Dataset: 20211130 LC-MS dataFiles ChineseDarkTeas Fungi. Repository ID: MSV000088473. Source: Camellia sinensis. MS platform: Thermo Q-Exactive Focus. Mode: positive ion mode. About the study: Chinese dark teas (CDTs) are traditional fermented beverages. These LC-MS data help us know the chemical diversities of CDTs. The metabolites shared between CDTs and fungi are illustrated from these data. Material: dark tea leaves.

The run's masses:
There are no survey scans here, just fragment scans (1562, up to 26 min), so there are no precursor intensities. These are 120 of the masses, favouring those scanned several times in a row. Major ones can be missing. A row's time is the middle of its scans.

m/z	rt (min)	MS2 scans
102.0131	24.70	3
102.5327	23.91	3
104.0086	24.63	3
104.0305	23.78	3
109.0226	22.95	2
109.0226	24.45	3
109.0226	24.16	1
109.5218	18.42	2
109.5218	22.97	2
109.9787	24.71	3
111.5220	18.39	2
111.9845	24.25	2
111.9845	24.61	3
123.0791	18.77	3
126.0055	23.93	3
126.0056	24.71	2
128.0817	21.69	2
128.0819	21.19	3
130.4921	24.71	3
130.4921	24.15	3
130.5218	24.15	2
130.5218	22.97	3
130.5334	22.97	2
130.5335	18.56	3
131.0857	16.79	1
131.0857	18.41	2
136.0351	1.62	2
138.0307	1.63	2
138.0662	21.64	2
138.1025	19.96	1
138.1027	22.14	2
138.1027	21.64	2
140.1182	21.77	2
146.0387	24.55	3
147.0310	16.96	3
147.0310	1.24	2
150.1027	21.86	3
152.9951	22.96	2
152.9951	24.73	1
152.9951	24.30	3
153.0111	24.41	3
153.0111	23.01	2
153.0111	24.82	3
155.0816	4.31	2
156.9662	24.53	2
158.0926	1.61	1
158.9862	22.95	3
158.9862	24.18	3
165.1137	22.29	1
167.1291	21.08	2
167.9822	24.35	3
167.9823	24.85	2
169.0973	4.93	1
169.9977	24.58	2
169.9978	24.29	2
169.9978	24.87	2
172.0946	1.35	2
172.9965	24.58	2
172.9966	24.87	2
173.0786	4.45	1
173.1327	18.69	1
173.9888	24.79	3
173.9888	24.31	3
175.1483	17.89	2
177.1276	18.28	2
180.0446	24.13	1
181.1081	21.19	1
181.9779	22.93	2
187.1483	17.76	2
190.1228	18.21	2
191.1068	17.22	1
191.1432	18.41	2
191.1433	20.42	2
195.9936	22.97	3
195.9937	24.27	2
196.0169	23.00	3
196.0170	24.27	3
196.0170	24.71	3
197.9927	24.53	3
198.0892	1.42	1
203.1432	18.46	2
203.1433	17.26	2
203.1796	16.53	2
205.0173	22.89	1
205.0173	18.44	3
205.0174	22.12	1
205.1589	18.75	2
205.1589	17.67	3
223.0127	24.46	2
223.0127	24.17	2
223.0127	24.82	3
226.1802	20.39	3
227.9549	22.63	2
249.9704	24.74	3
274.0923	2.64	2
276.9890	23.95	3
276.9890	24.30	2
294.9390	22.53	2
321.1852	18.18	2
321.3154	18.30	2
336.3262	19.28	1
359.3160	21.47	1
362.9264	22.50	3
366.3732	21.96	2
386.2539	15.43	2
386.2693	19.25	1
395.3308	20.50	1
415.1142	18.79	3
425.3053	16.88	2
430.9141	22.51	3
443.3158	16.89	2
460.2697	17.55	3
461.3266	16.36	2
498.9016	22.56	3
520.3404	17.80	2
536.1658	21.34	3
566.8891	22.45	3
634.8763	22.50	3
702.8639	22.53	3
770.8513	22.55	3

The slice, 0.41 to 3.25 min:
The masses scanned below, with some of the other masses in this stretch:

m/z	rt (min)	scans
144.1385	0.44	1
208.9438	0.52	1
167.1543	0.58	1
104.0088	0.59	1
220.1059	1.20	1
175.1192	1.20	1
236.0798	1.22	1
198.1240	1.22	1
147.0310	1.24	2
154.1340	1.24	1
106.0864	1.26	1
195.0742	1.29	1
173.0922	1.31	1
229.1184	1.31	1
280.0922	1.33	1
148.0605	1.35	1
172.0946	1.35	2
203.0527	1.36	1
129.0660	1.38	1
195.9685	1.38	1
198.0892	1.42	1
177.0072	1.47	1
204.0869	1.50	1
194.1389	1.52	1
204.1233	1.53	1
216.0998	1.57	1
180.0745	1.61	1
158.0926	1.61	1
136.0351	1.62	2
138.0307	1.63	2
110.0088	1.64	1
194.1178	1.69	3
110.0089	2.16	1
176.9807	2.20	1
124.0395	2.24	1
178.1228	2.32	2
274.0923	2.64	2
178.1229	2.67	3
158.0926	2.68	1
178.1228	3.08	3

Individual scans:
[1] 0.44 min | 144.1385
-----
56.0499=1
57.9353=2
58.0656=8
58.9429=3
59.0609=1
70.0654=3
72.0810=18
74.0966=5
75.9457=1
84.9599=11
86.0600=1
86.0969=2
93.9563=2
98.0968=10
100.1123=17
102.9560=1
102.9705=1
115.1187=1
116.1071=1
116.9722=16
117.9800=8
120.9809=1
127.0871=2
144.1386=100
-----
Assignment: The ion is C8H18NO+. Estimated probability 0.91.
Fragment ions: 144.1386 = C8H18NO+ (precursor); 116.1071 = C6H14NO+ (C2H4 lost); 100.1123 = C6H14N+ (C2H4O lost); 98.0968 = C6H12N+ (C2H6O lost); 86.0969 = C5H12N+ (C3H6O lost); 86.0600 = C4H8NO+ (C4H10 lost); 74.0966 = C4H12N+ (C4H6O lost); 72.0810 = C4H10N+ (C4H8O lost); 70.0654 = C4H8N+ (C4H10O lost); 58.0656 = C3H8N+ (C5H10O lost); 56.0499 = C3H6N+ (C5H12O lost)

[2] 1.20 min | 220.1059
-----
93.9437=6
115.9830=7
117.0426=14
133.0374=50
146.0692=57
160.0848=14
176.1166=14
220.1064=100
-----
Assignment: C9H15N3NaO2+; most likely C9H15N3O2 as [M+Na]+. No structure assigned. Estimated probability 0.98. Class: Carboxylic acids and derivatives.
Fragment ions: 220.1064 = C9H15N3NaO2+ (precursor); 176.1166 = C8H15N3Na+ (CO2 lost); 160.0848 = C7H11N3Na+ (C2H4O2 lost); 146.0692 = C6H9N3Na+ (C3H6O2 lost); 133.0374 = C5H6N2NaO+ (C4H9NO lost); 117.0426 = C5H6N2Na+
Possible structures for C9H15N3O2 [M+Na]+ (probability): Hercynine, C[N+](C)(C)C(Cc1cnc[nH]1)C(=O)[O-]: 0.35; 2-[ethyl(methyl)amino]-3-(1H-imidazol-5-yl)propanoic acid, CCN(C)C(Cc1cnc[nH]1)C(=O)O: 0.10; not listed: 0.55

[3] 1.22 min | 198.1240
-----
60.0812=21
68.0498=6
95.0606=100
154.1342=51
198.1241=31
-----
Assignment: Elutes with scan 2, and together they fit one molecule, C9H15N3O2, as [M+Na]+ there and [M+H]+ here. [M+H]+ of C9H15N3O2, probably Hercynine, C[N+](C)(C)C(Cc1cnc[nH]1)C(=O)[O-]. Estimated probability 0.71. Class: Carboxylic acids and derivatives.
Fragment ions: 198.1241 = C9H16N3O2+ (precursor); 154.1342 = C8H16N3+ (CO2 lost); 95.0606 = C5H7N2+; 68.0498 = C4H6N+; 60.0812 = C3H10N+ protonated trimethylamine
Possible structures for C9H15N3O2 [M+H]+ (probability): Hercynine, C[N+](C)(C)C(Cc1cnc[nH]1)C(=O)[O-]: 0.71; not listed: 0.29

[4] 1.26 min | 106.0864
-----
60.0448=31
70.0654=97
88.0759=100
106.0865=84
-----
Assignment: [M+H]+ of C4H11NO2: Diethanolamine, OCCNCCO. Estimated probability 0.92. Class: Organonitrogen compounds.
Fragment ions: 106.0865 = C4H12NO2+ (precursor); 88.0759 = C4H10NO+ (H2O lost); 70.0654 = C4H8N+ (2 H2O lost); 60.0448 = C2H6NO+ (C2H6O lost)
Possible structures for C4H11NO2 [M+H]+ (probability): Diethanolamine, OCCNCCO: 0.92; not listed: 0.08

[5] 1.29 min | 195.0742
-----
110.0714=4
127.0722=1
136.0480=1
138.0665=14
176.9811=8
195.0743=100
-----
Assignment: The ion is C7H12N2NaO3+. This ion alone may not settle the call.

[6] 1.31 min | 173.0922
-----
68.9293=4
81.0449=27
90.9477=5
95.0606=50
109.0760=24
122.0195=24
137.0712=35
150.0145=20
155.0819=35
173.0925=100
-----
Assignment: Tentatively 4-(1H-imidazol-5-yl)butane-1,2,3-triol, OCC(O)C(O)Cc1cnc[nH]1 (C7H12N2O3, [M+H]+). Estimated probability 0.61.
Fragment ions: 173.0925 = C7H13N2O3+ (precursor); 155.0819 = C7H11N2O2+ (H2O lost); 137.0712 = C7H9N2O+ (2 H2O lost); 109.0760 = C6H9N2+ (CH2O2 + H2O lost); 95.0606 = C5H7N2+ (C2H6O3 lost); 81.0449 = C4H5N2+ (C3H8O3 lost)
Possible structures for C7H12N2O3 [M+H]+ (probability): 4-(1H-imidazol-5-yl)butane-1,2,3-triol, OCC(O)C(O)Cc1cnc[nH]1: 0.61; not listed: 0.39

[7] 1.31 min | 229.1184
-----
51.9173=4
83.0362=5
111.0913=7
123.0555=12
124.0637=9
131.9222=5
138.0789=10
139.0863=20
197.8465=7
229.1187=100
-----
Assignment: Best ion formula, uncertain: C10H17N2O4+. Estimated probability 0.73.
Fragment ions: 229.1187 = C10H17N2O4+ (precursor); 139.0863 = C7H11N2O+ (C3H6O3 lost); 138.0789 = C7H10N2O+•; 124.0637 = C6H8N2O+•; 123.0555 = C6H7N2O+; 111.0913 = C6H11N2+

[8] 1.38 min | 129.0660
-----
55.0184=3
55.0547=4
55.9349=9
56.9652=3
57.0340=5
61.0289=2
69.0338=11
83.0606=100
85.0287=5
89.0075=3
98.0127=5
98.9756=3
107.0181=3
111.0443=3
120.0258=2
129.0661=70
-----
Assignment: C5H9N2O2+; most likely C5H8N2O2 as [M+H]+. No structure assigned. Estimated probability 0.85. Class: Carboxylic acids and derivatives.
Fragment ions: 129.0661 = C5H9N2O2+ (precursor); 85.0287 = C4H5O2+ (CH4N2 lost); 83.0606 = C4H7N2+ (CH2O2 lost); 69.0338 = C4H5O+ (CH4N2O lost); 57.0340 = C3H5O+ (C2H4N2O lost)
Possible structures for C5H8N2O2 [M+H]+ (probability): 1,4,5,6-tetrahydropyridazine-6-carboxylic acid, O=C(O)C1CCC=NN1: 0.09; 3-methyl-4,5-dihydro-1H-pyrazole-5-carboxylic acid, CC1=NNC(C(=O)O)C1: 0.08; 1,2,5,6-tetrahydropyrimidine-6-carboxylic acid, O=C(O)C1CC=NCN1: 0.07; 2-Amino-4-cyanobutanoic acid, N#CCCC(N)C(=O)O: 0.06; not listed: 0.70

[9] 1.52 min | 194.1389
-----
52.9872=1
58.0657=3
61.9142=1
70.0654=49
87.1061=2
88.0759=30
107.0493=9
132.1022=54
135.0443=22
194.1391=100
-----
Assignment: C8H20NO4+; most likely C8H19NO4 as [M+H]+. No structure assigned. Estimated probability 0.99.
Fragment ions: 194.1391 = C8H20NO4+ (precursor); 132.1022 = C6H14NO2+ (C2H6O2 lost); 88.0759 = C4H10NO+; 70.0654 = C4H8N+; 58.0657 = C3H8N+
Possible structures for C8H19NO4 [M+H]+ (probability): 2-[2-(2-hydroxyethoxy)ethyl-(2-hydroxyethyl)amino]ethanol, OCCOCCN(CCO)CCO: 0.16; 2-[2-[2-(2-hydroxyethoxy)ethylamino]ethoxy]ethanol, OCCOCCNCCOCCO: 0.08; not listed: 0.76

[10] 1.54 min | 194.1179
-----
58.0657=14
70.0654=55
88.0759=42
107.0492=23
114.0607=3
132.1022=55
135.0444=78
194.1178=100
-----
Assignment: The ion is C11H16NO2+. Estimated probability 1.00.
Fragment ions: 194.1178 = C11H16NO2+ (precursor); 135.0444 = C8H7O2+ (C3H9N lost); 107.0492 = C7H7O+ (C4H9NO lost); 88.0759 = C4H10NO+; 70.0654 = C4H8N+; 58.0657 = C3H8N+
Possible structures for C11H16NO2 [M]+ (probability): (4-carboxyphenyl)methyl-trimethylazanium, C[N+](C)(C)Cc1ccc(C(=O)O)cc1: 0.36; not listed: 0.64

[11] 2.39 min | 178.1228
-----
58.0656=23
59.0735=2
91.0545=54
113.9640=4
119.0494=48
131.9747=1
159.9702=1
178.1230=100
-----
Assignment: The ion is C11H16NO+. Estimated probability 1.00.
Fragment ions: 178.1230 = C11H16NO+ (precursor); 119.0494 = C8H7O+ (C3H9N lost); 91.0545 = C7H7+ (C4H9NO lost); 58.0656 = C3H8N+
Possible structures for C11H16NO [M]+ (probability): (3-formylphenyl)methyl-trimethylazanium, C[N+](C)(C)Cc1cccc(C=O)c1: 0.34; (2-formylphenyl)methyl-trimethylazanium, C[N+](C)(C)Cc1ccccc1C=O: 0.27; trimethyl(phenacyl)azanium, C[N+](C)(C)CC(=O)c1ccccc1: 0.16; (4-formylphenyl)methyl-trimethylazanium, C[N+](C)(C)Cc1ccc(C=O)cc1: 0.04; not listed: 0.19

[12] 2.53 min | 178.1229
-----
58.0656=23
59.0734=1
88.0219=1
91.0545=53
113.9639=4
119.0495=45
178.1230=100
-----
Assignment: The ion is C11H16NO+. Estimated probability 1.00.
Fragment ions: 178.1230 = C11H16NO+ (precursor); 119.0495 = C8H7O+ (C3H9N lost); 91.0545 = C7H7+ (C4H9NO lost); 58.0656 = C3H8N+
Possible structures for C11H16NO [M]+ (probability): (3-formylphenyl)methyl-trimethylazanium, C[N+](C)(C)Cc1cccc(C=O)c1: 0.34; (2-formylphenyl)methyl-trimethylazanium, C[N+](C)(C)Cc1ccccc1C=O: 0.27; trimethyl(phenacyl)azanium, C[N+](C)(C)CC(=O)c1ccccc1: 0.16; (4-formylphenyl)methyl-trimethylazanium, C[N+](C)(C)Cc1ccc(C=O)cc1: 0.04; not listed: 0.19

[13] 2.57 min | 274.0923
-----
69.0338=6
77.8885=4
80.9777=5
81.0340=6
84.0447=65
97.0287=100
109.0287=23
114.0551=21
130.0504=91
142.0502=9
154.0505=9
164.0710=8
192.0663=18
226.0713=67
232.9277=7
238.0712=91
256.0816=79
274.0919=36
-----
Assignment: The ion is C11H16NO7+. Estimated probability 0.99. Class: Carboxylic acids and derivatives.
Fragment ions: 274.0919 = C11H16NO7+ (precursor); 256.0816 = C11H14NO6+ (H2O lost); 238.0712 = C11H12NO5+ (2 H2O lost); 226.0713 = C10H12NO5+ (CH4O2 lost); 192.0663 = C10H10NO3+; 164.0710 = C9H10NO2+; 154.0505 = C7H8NO3+; 142.0502 = C6H8NO3+; 130.0504 = C5H8NO3+; 114.0551 = C5H8NO2+; 109.0287 = C6H5O2+; 97.0287 = C5H5O2+; 84.0447 = C4H6NO+; 81.0340 = C5H5O+; 69.0338 = C4H5O+
Possible structures for C11H17NO8 [M+H-H2O]+ (probability): N-Fructosyl pyroglutamate, O=C(O)C1CCC(=O)N1CC1(O)OC(CO)C(O)C1O: 0.12; O=C(O)C1CCC(=O)N1CC1(O)OCC(O)C(O)C1O: 0.07; O=C(CN1C(=O)CCC1C(=O)O)C(O)C(O)C(O)CO: 0.04; not listed: 0.77

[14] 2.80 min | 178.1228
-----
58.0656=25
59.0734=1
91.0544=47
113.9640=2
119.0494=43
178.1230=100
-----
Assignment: The ion is C11H16NO+. Estimated probability 1.00. Class: Benzene and substituted derivatives.
Fragment ions: 178.1230 = C11H16NO+ (precursor); 119.0494 = C8H7O+ (C3H9N lost); 91.0544 = C7H7+ (C4H9NO lost); 58.0656 = C3H8N+
Possible structures for C11H16NO [M]+ (probability): (3-formylphenyl)methyl-trimethylazanium, C[N+](C)(C)Cc1cccc(C=O)c1: 0.34; (2-formylphenyl)methyl-trimethylazanium, C[N+](C)(C)Cc1ccccc1C=O: 0.27; trimethyl(phenacyl)azanium, C[N+](C)(C)CC(=O)c1ccccc1: 0.16; (4-formylphenyl)methyl-trimethylazanium, C[N+](C)(C)Cc1ccc(C=O)cc1: 0.04; not listed: 0.19

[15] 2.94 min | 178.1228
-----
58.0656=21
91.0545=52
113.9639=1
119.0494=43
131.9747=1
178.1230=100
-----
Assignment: The ion is C11H16NO+. Estimated probability 1.00.
Fragment ions: 178.1230 = C11H16NO+ (precursor); 119.0494 = C8H7O+ (C3H9N lost); 91.0545 = C7H7+ (C4H9NO lost); 58.0656 = C3H8N+
Possible structures for C11H16NO [M]+ (probability): (3-formylphenyl)methyl-trimethylazanium, C[N+](C)(C)Cc1cccc(C=O)c1: 0.34; (2-formylphenyl)methyl-trimethylazanium, C[N+](C)(C)Cc1ccccc1C=O: 0.27; trimethyl(phenacyl)azanium, C[N+](C)(C)CC(=O)c1ccccc1: 0.16; (4-formylphenyl)methyl-trimethylazanium, C[N+](C)(C)Cc1ccc(C=O)cc1: 0.04; not listed: 0.19

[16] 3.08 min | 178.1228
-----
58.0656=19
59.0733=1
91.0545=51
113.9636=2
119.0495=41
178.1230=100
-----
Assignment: The ion is C11H16NO+. Estimated probability 1.00.
Fragment ions: 178.1230 = C11H16NO+ (precursor); 119.0495 = C8H7O+ (C3H9N lost); 91.0545 = C7H7+ (C4H9NO lost); 58.0656 = C3H8N+
Possible structures for C11H16NO [M]+ (probability): (3-formylphenyl)methyl-trimethylazanium, C[N+](C)(C)Cc1cccc(C=O)c1: 0.34; (2-formylphenyl)methyl-trimethylazanium, C[N+](C)(C)Cc1ccccc1C=O: 0.27; trimethyl(phenacyl)azanium, C[N+](C)(C)CC(=O)c1ccccc1: 0.16; (4-formylphenyl)methyl-trimethylazanium, C[N+](C)(C)Cc1ccc(C=O)cc1: 0.04; not listed: 0.19

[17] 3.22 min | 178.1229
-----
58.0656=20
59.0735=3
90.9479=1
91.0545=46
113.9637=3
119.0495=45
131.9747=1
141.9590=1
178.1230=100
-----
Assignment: The ion is C11H16NO+. Estimated probability 1.00.
Fragment ions: 178.1230 = C11H16NO+ (precursor); 119.0495 = C8H7O+ (C3H9N lost); 91.0545 = C7H7+ (C4H9NO lost); 58.0656 = C3H8N+
Possible structures for C11H16NO [M]+ (probability): (3-formylphenyl)methyl-trimethylazanium, C[N+](C)(C)Cc1cccc(C=O)c1: 0.34; (2-formylphenyl)methyl-trimethylazanium, C[N+](C)(C)Cc1ccccc1C=O: 0.27; trimethyl(phenacyl)azanium, C[N+](C)(C)CC(=O)c1ccccc1: 0.16; (4-formylphenyl)methyl-trimethylazanium, C[N+](C)(C)Cc1ccc(C=O)cc1: 0.04; not listed: 0.19

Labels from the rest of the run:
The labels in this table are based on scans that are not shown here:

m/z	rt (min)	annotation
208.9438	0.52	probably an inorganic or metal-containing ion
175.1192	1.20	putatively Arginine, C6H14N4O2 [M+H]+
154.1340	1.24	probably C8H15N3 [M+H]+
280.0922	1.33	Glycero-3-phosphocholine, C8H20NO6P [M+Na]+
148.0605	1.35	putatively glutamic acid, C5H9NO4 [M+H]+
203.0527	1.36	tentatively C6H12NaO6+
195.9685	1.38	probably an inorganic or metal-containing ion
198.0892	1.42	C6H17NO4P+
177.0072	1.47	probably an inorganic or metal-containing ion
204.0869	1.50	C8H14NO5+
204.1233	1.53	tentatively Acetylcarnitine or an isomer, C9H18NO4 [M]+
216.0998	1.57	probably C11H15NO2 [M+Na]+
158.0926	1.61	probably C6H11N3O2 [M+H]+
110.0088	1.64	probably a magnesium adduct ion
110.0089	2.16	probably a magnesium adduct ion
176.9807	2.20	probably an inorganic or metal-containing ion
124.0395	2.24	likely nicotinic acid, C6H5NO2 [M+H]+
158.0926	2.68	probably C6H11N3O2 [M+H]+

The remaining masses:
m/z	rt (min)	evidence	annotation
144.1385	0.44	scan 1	C8H18NO+
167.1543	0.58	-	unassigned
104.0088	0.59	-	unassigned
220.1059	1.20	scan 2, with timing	probably [M+Na]+ of the molecule that gives 198.1240 (likely Hercynine)
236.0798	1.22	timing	probably [M+K]+ of the molecule that gives 198.1240 (likely Hercynine)
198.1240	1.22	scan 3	likely Hercynine, C9H15N3O2 [M+H]+
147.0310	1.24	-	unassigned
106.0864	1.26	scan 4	Diethanolamine, C4H11NO2 [M+H]+, usually a lab contaminant
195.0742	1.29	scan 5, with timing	probably [M+Na]+ of the molecule that gives 173.0922 (tentatively 4-(1H-imidazol-5-yl)butane-1,2,3-triol)
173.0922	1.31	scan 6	tentatively 4-(1H-imidazol-5-yl)butane-1,2,3-triol, C7H12N2O3 [M+H]+
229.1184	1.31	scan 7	tentatively C10H17N2O4+
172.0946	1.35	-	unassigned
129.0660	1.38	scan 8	probably C5H8N2O2 [M+H]+
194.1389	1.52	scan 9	probably C8H19NO4 [M+H]+
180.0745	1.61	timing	probably [M+Na]+ of the molecule that gives 158.0926 (C6H11N3O2)
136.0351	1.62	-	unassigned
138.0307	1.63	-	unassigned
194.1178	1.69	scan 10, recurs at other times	C11H16NO2+ (perhaps background, or a peak's tail)
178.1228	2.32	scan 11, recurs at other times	C11H16NO+ (perhaps background, or a peak's tail)
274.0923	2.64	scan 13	C11H16NO7+
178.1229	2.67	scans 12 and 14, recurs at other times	C11H16NO+ (perhaps background, or a peak's tail)
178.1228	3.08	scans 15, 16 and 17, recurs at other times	C11H16NO+ (perhaps background, or a peak's tail)

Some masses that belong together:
- At 1.22 min, 3 masses probably come from one molecule, likely Hercynine (C9H15N3O2): 198.1240 [M+H]+, 220.1059 [M+Na]+ and 236.0798 [M+K]+.
- At 1.31 min, 2 masses probably come from one molecule, tentatively 4-(1H-imidazol-5-yl)butane-1,2,3-triol (C7H12N2O3): 173.0922 [M+H]+ and 195.0742 [M+Na]+.
- At 1.61 min, 2 masses probably come from one molecule, C6H11N3O2: 158.0926 [M+H]+ and 180.0745 [M+Na]+.